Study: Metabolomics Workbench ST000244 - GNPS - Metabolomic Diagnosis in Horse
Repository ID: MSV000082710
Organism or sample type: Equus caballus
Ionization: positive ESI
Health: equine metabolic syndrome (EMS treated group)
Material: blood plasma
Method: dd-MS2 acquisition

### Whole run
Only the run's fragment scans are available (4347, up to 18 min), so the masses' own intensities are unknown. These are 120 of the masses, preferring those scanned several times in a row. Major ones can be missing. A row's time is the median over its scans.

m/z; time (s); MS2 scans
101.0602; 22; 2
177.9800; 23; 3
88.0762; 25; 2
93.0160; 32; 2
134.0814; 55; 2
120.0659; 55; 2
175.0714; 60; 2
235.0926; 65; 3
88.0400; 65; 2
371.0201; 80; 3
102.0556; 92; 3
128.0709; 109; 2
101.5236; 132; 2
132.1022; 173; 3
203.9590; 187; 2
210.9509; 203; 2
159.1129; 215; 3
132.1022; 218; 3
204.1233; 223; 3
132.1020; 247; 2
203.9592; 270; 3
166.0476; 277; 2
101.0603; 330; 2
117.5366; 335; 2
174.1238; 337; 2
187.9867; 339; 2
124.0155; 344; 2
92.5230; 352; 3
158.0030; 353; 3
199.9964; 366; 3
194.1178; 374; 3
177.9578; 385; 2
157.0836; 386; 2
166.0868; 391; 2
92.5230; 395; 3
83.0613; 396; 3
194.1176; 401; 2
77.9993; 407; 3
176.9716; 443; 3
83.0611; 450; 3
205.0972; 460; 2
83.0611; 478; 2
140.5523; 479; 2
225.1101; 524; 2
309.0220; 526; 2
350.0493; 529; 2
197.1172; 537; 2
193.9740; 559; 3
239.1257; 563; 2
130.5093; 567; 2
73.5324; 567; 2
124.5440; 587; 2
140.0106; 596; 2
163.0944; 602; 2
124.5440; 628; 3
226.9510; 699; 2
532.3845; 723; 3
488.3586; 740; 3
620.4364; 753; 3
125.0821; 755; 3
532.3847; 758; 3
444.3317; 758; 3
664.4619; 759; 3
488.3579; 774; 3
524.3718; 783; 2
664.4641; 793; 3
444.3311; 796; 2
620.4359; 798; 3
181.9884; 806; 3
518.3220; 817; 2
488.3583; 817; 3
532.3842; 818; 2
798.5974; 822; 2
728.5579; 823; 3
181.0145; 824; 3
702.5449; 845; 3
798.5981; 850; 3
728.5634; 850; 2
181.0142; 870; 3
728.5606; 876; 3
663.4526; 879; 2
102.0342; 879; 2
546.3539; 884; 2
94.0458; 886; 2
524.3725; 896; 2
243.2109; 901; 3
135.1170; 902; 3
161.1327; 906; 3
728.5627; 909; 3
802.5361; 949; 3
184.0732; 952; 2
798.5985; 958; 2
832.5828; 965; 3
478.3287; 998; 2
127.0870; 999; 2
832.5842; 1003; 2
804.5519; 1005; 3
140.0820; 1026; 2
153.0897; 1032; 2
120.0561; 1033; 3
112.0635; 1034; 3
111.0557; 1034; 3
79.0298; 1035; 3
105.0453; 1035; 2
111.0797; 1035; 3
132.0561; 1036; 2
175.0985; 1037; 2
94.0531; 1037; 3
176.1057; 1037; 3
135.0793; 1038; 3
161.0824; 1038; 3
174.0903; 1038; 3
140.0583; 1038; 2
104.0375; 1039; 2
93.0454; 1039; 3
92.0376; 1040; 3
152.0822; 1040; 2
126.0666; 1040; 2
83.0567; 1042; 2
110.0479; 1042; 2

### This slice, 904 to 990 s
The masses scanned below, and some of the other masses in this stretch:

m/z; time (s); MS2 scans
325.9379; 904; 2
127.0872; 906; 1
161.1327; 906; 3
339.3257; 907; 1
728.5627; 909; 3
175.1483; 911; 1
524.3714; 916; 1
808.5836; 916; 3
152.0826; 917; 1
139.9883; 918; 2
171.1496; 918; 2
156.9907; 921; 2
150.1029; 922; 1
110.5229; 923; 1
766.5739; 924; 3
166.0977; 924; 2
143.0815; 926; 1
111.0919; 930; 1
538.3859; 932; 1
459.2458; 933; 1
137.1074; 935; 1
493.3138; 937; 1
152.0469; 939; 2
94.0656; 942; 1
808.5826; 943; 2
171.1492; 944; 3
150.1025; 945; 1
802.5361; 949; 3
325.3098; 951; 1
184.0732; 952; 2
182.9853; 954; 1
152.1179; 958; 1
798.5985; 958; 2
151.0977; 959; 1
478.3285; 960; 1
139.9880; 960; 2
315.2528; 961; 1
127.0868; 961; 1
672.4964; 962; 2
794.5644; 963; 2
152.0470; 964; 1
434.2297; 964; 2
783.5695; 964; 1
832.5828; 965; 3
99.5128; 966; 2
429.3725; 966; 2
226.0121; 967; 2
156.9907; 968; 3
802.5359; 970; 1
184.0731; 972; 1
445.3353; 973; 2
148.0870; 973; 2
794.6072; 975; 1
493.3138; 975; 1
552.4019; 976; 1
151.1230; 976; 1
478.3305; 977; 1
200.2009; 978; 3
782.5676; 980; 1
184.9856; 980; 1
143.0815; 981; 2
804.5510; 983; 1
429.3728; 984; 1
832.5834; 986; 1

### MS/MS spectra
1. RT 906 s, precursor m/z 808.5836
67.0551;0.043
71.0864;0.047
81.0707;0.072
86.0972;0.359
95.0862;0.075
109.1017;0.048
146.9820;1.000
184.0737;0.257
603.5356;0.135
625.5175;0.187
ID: C44H84NNaO8P+; most likely C44H84NO8P as [M+Na]+. No structure assigned. Class: Glycerophospholipids.
Peak formulas, by exact mass: 67.0551 = C5H7+; 71.0864 = C5H11+; 81.0707 = C6H9+; 86.0972 = C5H12N+; 95.0862 = C7H11+; 109.1017 = C8H13+; 146.9820 = C2H5NaO4P+

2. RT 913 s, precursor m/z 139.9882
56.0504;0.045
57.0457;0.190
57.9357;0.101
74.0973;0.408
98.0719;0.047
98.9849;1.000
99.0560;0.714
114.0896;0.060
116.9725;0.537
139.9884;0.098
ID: No confident match or formula.

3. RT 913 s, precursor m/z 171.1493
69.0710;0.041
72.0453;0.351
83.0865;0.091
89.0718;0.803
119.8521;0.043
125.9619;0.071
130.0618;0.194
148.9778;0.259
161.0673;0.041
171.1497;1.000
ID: C9H19N2O+; most likely C9H18N2O as [M+H]+. No structure assigned. A better scan would help confirm this.
Peak formulas, by exact mass: 69.0710 = C5H9+ (C4H10N2O lost); 72.0453 = C3H6NO+ (C6H13N lost); 83.0865 = C6H11+ (C3H8N2O lost); 89.0718 = C3H9N2O+ (C6H10 lost); 171.1497 = precursor
Possible structures for C9H18N2O [M+H]+ (probability): 3-Cyclohexyl-1,1-dimethylurea, CN(C)C(=O)NC1CCCCC1, p=0.26; none of these, p=0.74

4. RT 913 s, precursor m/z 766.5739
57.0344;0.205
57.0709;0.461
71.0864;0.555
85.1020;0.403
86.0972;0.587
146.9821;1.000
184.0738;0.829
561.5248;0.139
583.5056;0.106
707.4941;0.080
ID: Tentative composition C44H81NO7P+. Class: Glycerophospholipids.
Peak formulas, by exact mass: 57.0344 = C3H5O+; 57.0709 = C4H9+; 71.0864 = C5H11+; 85.1020 = C6H13+; 86.0972 = C5H12N+; 184.0738 = C5H15NO4P+; 561.5248 = C37H69O3+

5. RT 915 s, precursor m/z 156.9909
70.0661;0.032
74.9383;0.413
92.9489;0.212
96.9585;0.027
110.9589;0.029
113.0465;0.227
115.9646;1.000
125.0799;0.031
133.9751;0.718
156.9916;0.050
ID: Likely inorganic or metal-containing ion.

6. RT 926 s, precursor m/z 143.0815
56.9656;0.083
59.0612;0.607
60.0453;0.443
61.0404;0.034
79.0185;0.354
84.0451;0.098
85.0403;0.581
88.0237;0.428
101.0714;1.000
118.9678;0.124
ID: C6H11N2O2+; most likely C6H10N2O2 as [M+H]+. No structure assigned.
Peak formulas, by exact mass: 59.0612 = C2H7N2+ (C4H4O2 lost); 60.0453 = C2H6NO+ (C4H5NO lost); 79.0185 = C5H3O+; 84.0451 = C4H6NO+ (C2H5NO lost); 85.0403 = C3H5N2O+ (C3H6O lost); 101.0714 = C4H9N2O+ (C2H2O lost)
Possible structures for C6H10N2O2 [M+H]+ (probability): CC(=O)N=C(C)NC(C)=O (in silico), p=0.10; none of these, p=0.90

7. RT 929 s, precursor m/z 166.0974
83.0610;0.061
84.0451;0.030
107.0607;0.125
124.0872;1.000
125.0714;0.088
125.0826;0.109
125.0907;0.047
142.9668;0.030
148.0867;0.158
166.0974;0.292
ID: C8H12N3O+; most likely C8H11N3O as [M+H]+. No structure assigned.
Peak formulas, by exact mass: 83.0610 = C4H7N2+ (C4H5NO lost); 107.0607 = C6H7N2+ (C2H5NO lost); 124.0872 = C6H10N3+ (C2H2O lost); 125.0714 = C6H9N2O+ (C2H3N lost); 148.0867 = C8H10N3+ (H2O lost); 166.0974 = precursor
Possible structures for C8H11N3O [M+H]+ (probability): N-(2,5-dimethylpyrimidin-4-yl)acetamide, CC(=O)Nc1nc(C)ncc1C (in silico), p=0.09; CC(=O)Nc1cnc(C)nc1C (in silico), p=0.04; CC(=O)Nc1nc(C)cnc1C (in silico), p=0.04; none of these, p=0.83

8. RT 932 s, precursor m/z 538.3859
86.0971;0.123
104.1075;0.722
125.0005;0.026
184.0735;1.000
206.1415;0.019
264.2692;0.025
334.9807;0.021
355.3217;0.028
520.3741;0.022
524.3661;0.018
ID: Fragments are those of a lysophosphatidylcholine. Mass fits LPC 19:0, C27H56NO7P, as [M+H]+. Branching and the place of the chain on the backbone are not determined.
Peak formulas, by exact mass: 86.0971 = C5H12N+; 104.1075 = C5H14NO+; 184.0735 = C5H15NO4P+

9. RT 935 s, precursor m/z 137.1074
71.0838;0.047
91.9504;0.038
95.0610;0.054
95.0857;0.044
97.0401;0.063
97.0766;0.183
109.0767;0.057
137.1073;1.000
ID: C8H13N2+; most likely C8H12N2 as [M+H]+. No structure assigned.
Peak formulas, by exact mass: 95.0610 = C5H7N2+ (C3H6 lost); 95.0857 = C7H11+ (CH2N2 lost); 97.0766 = C5H9N2+ (C3H4 lost); 109.0767 = C6H9N2+ (C2H4 lost); 137.1073 = precursor
Possible structures for C8H12N2 [M+H]+ (probability): 3,5-dimethyl-1-prop-2-enylpyrazole, C=CCn1nc(C)cc1C, p=0.17; 2-ethyl-1-prop-2-enylimidazole, C=CCn1ccnc1CC, p=0.04; 1-[(Z)-prop-1-enyl]-2,3-dihydropyridin-6-imine, CC=CN1CCC=CC1=N, p=0.04; none of these, p=0.75

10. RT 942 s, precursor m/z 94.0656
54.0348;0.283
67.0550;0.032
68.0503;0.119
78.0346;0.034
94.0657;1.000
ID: C6H8N+; most likely C6H7N as [M+H]+. No structure assigned.
Peak formulas, by exact mass: 54.0348 = C3H4N+ (C3H4 lost); 67.0550 = C5H7+ (HCN lost); 68.0503 = C4H6N+ (C2H2 lost); 78.0346 = C5H4N+ (CH4 lost); 94.0657 = precursor
Possible structures for C6H7N [M+H]+ (probability): cyclohex-2-yn-1-imine, N=C1C#CCCC1, p=0.06; N-ethenylbuta-1,2,3-trien-1-amine, C=C=C=CNC=C, p=0.04; none of these, p=0.90

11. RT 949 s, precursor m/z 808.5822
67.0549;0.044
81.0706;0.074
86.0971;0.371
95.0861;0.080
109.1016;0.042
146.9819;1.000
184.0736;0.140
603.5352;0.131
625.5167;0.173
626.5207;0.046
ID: C44H84NNaO8P+; most likely C44H84NO8P as [M+Na]+. No structure assigned.
Peak formulas, by exact mass: 67.0549 = C5H7+; 81.0706 = C6H9+; 86.0971 = C5H12N+; 95.0861 = C7H11+; 109.1016 = C8H13+; 146.9819 = C2H5NaO4P+

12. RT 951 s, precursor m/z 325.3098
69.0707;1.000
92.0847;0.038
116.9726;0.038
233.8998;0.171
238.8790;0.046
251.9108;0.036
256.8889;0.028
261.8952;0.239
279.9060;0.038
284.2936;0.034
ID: Tentative composition C21H41O2+.
Peak formulas, by exact mass: 69.0707 = C5H9+

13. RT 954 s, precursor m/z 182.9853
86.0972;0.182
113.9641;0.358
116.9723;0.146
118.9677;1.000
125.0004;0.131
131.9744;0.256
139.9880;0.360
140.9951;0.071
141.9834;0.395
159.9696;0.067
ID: Likely inorganic or metal-containing ion.

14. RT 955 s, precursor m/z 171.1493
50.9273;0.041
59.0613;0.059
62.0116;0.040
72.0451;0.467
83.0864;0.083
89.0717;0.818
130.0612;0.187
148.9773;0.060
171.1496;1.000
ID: C9H19N2O+; most likely C9H18N2O as [M+H]+. No structure assigned.
Peak formulas, by exact mass: 59.0613 = C2H7N2+ (C7H12O lost); 72.0451 = C3H6NO+ (C6H13N lost); 83.0864 = C6H11+ (C3H8N2O lost); 89.0717 = C3H9N2O+ (C6H10 lost); 171.1496 = precursor
Possible structures for C9H18N2O [M+H]+ (probability): 3-Cyclohexyl-1,1-dimethylurea, CN(C)C(=O)NC1CCCCC1, p=0.27; none of these, p=0.73

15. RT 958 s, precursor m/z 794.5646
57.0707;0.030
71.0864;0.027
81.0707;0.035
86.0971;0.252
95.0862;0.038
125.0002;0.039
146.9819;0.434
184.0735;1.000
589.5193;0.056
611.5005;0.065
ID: Tentative composition C45H81NO8P+.
Peak formulas, by exact mass: 86.0971 = C5H12N+; 184.0735 = C5H15NO4P+; 589.5193 = C38H69O4+

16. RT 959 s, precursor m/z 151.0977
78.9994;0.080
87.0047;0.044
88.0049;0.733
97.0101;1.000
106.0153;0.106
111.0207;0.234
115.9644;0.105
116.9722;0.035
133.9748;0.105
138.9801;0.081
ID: Composition C6H15O4+; not identified further. Much of the strong signal is not assigned to this ion.

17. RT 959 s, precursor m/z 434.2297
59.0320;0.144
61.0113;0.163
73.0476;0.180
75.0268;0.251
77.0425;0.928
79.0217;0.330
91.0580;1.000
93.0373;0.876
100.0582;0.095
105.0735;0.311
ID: Unassigned.

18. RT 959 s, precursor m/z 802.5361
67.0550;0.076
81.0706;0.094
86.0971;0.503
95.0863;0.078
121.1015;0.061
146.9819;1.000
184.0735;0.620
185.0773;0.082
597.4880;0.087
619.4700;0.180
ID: C44H78NNaO8P+; most likely C44H78NO8P as [M+Na]+. No structure assigned. Class: Glycerophospholipids.
Peak formulas, by exact mass: 67.0550 = C5H7+; 81.0706 = C6H9+; 86.0971 = C5H12N+; 95.0863 = C7H11+; 121.1015 = C9H13+; 146.9819 = C2H5NaO4P+

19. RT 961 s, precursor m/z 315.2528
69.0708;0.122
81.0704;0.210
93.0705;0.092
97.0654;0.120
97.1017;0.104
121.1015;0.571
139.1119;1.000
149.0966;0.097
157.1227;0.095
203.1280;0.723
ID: C18H34O4, seen as [M+H]+. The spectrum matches Dibutyl sebacate, CCCCOC(=O)CCCCCCCCC(=O)OCCCC (MSI level 2). Compound class: Fatty Acyls.
Peak formulas, by exact mass: 69.0708 = C5H9+; 81.0704 = C6H9+; 93.0705 = C7H9+; 97.0654 = C6H9O+; 97.1017 = C7H13+; 121.1015 = C9H13+; 139.1119 = C9H15O+ (C9H20O3 lost); 149.0966 = C10H13O+; 157.1227 = C9H17O2+ (piece *CCCCC(=O)OCCCC); 203.1280 = C10H19O4+ (C8H16 lost)

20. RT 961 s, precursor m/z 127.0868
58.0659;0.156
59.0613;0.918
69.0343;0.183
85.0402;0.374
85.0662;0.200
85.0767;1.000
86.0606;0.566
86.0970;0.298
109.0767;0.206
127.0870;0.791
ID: Composition C6H11N2O+; not identified further.
Peak formulas, by exact mass: 58.0659 = C3H8N+ (C3H3NO lost); 59.0613 = C2H7N2+ (C4H4O lost); 69.0343 = C4H5O+ (C2H6N2 lost); 85.0402 = C3H5N2O+ (C3H6 lost); 85.0662 = C5H9O+ (CH2N2 lost); 85.0767 = C4H9N2+ (C2H2O lost); 86.0606 = C4H8NO+ (C2H3N lost); 109.0767 = C6H9N2+ (H2O lost); 127.0870 = precursor

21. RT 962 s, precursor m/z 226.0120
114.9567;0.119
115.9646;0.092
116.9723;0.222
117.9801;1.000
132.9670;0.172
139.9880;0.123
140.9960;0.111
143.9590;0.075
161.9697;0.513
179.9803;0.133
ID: Likely inorganic or metal-containing ion.

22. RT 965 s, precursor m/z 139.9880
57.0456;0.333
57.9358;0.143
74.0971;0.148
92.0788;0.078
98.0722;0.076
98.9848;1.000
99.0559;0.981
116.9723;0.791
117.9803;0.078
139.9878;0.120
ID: Unassigned.

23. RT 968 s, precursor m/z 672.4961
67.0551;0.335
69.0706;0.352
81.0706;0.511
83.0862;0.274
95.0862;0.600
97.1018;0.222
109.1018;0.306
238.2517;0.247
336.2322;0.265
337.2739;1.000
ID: Composition C37H71NO7P+; not identified further. Class: Glycerophospholipids.
Peak formulas, by exact mass: 67.0551 = C5H7+; 69.0706 = C5H9+; 81.0706 = C6H9+; 83.0862 = C6H11+; 95.0862 = C7H11+; 97.1018 = C7H13+; 109.1018 = C8H13+; 337.2739 = C21H37O3+

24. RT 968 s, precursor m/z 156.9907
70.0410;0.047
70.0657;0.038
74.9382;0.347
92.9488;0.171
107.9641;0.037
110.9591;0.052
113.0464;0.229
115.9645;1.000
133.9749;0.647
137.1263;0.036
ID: Likely inorganic or metal-containing ion.

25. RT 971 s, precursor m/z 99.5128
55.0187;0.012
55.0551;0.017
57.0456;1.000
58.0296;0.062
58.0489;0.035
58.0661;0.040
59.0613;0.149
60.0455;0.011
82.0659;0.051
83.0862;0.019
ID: Not annotated.

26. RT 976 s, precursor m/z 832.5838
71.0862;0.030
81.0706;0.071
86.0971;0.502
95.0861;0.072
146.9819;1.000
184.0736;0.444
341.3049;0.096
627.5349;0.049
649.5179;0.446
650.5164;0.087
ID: C46H84NNaO8P+; most likely C46H84NO8P as [M+Na]+. No structure assigned. Class: Glycerophospholipids.
Peak formulas, by exact mass: 81.0706 = C6H9+; 86.0971 = C5H12N+; 95.0861 = C7H11+; 146.9819 = C2H5NaO4P+; 341.3049 = C21H41O3+

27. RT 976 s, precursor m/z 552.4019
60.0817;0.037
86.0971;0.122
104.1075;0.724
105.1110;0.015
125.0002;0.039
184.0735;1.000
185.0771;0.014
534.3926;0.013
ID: Level 3: LPC 20:0 | C28H58NO7P | [M+H]+. Branching and the place of the chain on the backbone are not determined.
Peak formulas, by exact mass: 86.0971 = C5H12N+; 104.1075 = C5H14NO+; 184.0735 = C5H15NO4P+

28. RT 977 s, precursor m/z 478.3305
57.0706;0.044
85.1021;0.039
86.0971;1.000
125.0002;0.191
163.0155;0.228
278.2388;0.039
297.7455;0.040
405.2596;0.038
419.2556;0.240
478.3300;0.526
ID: Probably LPC 16:0, C24H50NO7P, as [M+H-H2O]+.
Peak formulas, by exact mass: 57.0706 = C4H9+; 86.0971 = C5H12N+; 125.0002 = C2H6O4P+; 163.0155 = C5H8O4P+; 419.2556 = C21H40O6P+ (C3H9N lost); 478.3300 = precursor

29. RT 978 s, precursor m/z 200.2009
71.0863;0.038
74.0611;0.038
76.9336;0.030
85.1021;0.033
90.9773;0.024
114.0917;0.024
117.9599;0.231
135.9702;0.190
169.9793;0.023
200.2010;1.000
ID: C12H26NO+; most likely C12H25NO as [M+H]+. No structure assigned.

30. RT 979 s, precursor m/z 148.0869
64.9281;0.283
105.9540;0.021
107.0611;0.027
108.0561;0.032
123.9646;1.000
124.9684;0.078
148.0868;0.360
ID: Composition C8H10N3+; not identified further. Another ion of the same compound would help confirm this. Much of the strong signal is not assigned to this ion.

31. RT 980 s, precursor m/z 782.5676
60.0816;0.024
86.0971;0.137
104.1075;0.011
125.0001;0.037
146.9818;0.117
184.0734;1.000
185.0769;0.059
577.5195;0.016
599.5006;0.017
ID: Composition C42H82NNaO8P+; not identified further.
Peak formulas, by exact mass: 86.0971 = C5H12N+; 146.9818 = C2H5NaO4P+

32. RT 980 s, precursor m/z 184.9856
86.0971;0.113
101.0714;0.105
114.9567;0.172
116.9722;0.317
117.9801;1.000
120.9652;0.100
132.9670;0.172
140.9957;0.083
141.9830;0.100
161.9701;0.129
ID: Likely inorganic or metal-containing ion.

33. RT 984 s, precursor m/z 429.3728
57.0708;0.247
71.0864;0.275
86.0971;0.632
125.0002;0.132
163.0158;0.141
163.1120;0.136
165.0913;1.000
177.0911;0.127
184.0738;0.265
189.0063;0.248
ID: By mass alone: 86.0971 C5H12N+, 71.0864 C5H11+, 57.0708 C4H9+.

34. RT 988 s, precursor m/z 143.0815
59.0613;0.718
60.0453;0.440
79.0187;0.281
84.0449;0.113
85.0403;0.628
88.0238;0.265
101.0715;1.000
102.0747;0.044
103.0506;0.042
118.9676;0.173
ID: C6H11N2O2+; most likely C6H10N2O2 as [M+H]+. No structure assigned.
Peak formulas, by exact mass: 59.0613 = C2H7N2+ (C4H4O2 lost); 60.0453 = C2H6NO+ (C4H5NO lost); 79.0187 = C5H3O+; 84.0449 = C4H6NO+ (C2H5NO lost); 85.0403 = C3H5N2O+ (C3H6O lost); 101.0715 = C4H9N2O+ (C2H2O lost); 103.0506 = C3H7N2O2+ (C3H4 lost)
Possible structures for C6H10N2O2 [M+H]+ (probability): CC(=O)N=C(C)NC(C)=O (in silico), p=0.10; none of these, p=0.90

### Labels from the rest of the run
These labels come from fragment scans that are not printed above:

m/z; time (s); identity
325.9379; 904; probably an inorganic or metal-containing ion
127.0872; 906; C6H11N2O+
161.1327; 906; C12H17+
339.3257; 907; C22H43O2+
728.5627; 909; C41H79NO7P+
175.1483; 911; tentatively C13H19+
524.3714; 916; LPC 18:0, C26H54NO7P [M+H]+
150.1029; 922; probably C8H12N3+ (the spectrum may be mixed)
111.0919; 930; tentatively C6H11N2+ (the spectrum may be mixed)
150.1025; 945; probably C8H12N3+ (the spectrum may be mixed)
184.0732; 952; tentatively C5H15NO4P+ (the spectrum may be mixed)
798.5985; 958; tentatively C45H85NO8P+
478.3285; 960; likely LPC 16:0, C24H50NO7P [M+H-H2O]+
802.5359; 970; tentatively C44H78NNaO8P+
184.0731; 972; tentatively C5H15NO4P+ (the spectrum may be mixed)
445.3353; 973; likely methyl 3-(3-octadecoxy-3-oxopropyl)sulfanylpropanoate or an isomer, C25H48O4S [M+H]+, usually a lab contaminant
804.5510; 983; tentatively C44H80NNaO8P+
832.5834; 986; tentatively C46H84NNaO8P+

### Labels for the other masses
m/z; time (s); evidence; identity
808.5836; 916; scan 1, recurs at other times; probably C44H84NO8P [M+Na]+ (perhaps background, or a peak's tail)
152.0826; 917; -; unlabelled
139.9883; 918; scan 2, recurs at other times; unlabelled (perhaps background, or a peak's tail)
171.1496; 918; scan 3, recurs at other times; probably C9H18N2O [M+H]+ (perhaps background, or a peak's tail)
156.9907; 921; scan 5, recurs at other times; probably an inorganic or metal-containing ion (perhaps background, or a peak's tail)
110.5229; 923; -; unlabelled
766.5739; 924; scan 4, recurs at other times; tentatively C44H81NO7P+ (perhaps background, or a peak's tail)
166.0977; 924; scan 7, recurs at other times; probably C8H11N3O [M+H]+ (perhaps background, or a peak's tail)
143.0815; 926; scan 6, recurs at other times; probably C6H10N2O2 [M+H]+ (perhaps background, or a peak's tail)
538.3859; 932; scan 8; LPC 19:0, C27H56NO7P [M+H]+
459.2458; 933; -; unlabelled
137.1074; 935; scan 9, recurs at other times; probably C8H12N2 [M+H]+ (perhaps background, or a peak's tail)
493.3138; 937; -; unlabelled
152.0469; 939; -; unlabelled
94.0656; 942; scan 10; probably C6H7N [M+H]+
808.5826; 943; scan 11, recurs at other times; probably C44H84NO8P [M+Na]+ (perhaps background, or a peak's tail)
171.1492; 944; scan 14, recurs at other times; probably C9H18N2O [M+H]+ (perhaps background, or a peak's tail)
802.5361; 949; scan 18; probably C44H78NO8P [M+Na]+
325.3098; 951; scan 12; tentatively C21H41O2+
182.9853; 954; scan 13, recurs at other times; probably an inorganic or metal-containing ion (perhaps background, or a peak's tail)
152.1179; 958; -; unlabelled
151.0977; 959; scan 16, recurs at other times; probably C6H15O4+ (the spectrum may be mixed) (perhaps background, or a peak's tail)
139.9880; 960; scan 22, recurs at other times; unlabelled (perhaps background, or a peak's tail)
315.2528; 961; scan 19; putatively Dibutyl sebacate, C18H34O4 [M+H]+, usually a lab contaminant
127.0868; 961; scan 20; C6H11N2O+
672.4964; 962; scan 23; C37H71NO7P+
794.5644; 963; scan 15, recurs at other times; tentatively C45H81NO8P+ (perhaps background, or a peak's tail)
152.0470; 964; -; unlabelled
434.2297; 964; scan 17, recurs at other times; unlabelled (perhaps background, or a peak's tail)
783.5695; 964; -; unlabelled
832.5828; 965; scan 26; probably C46H84NO8P [M+Na]+
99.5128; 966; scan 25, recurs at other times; unlabelled (perhaps background, or a peak's tail)
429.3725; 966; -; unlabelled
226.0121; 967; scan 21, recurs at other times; probably an inorganic or metal-containing ion (perhaps background, or a peak's tail)
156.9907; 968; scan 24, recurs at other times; probably an inorganic or metal-containing ion (perhaps background, or a peak's tail)
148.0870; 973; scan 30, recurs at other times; probably C8H10N3+ (the spectrum may be mixed) (perhaps background, or a peak's tail)
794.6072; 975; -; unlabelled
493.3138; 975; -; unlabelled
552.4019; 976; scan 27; LPC 20:0, C28H58NO7P [M+H]+
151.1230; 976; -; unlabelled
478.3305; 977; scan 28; likely LPC 16:0, C24H50NO7P [M+H-H2O]+
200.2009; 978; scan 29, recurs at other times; probably C12H25NO [M+H]+ (perhaps background, or a peak's tail)
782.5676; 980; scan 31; C42H82NNaO8P+
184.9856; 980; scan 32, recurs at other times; probably an inorganic or metal-containing ion (perhaps background, or a peak's tail)
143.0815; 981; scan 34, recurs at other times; probably C6H10N2O2 [M+H]+ (perhaps background, or a peak's tail)
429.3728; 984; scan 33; unlabelled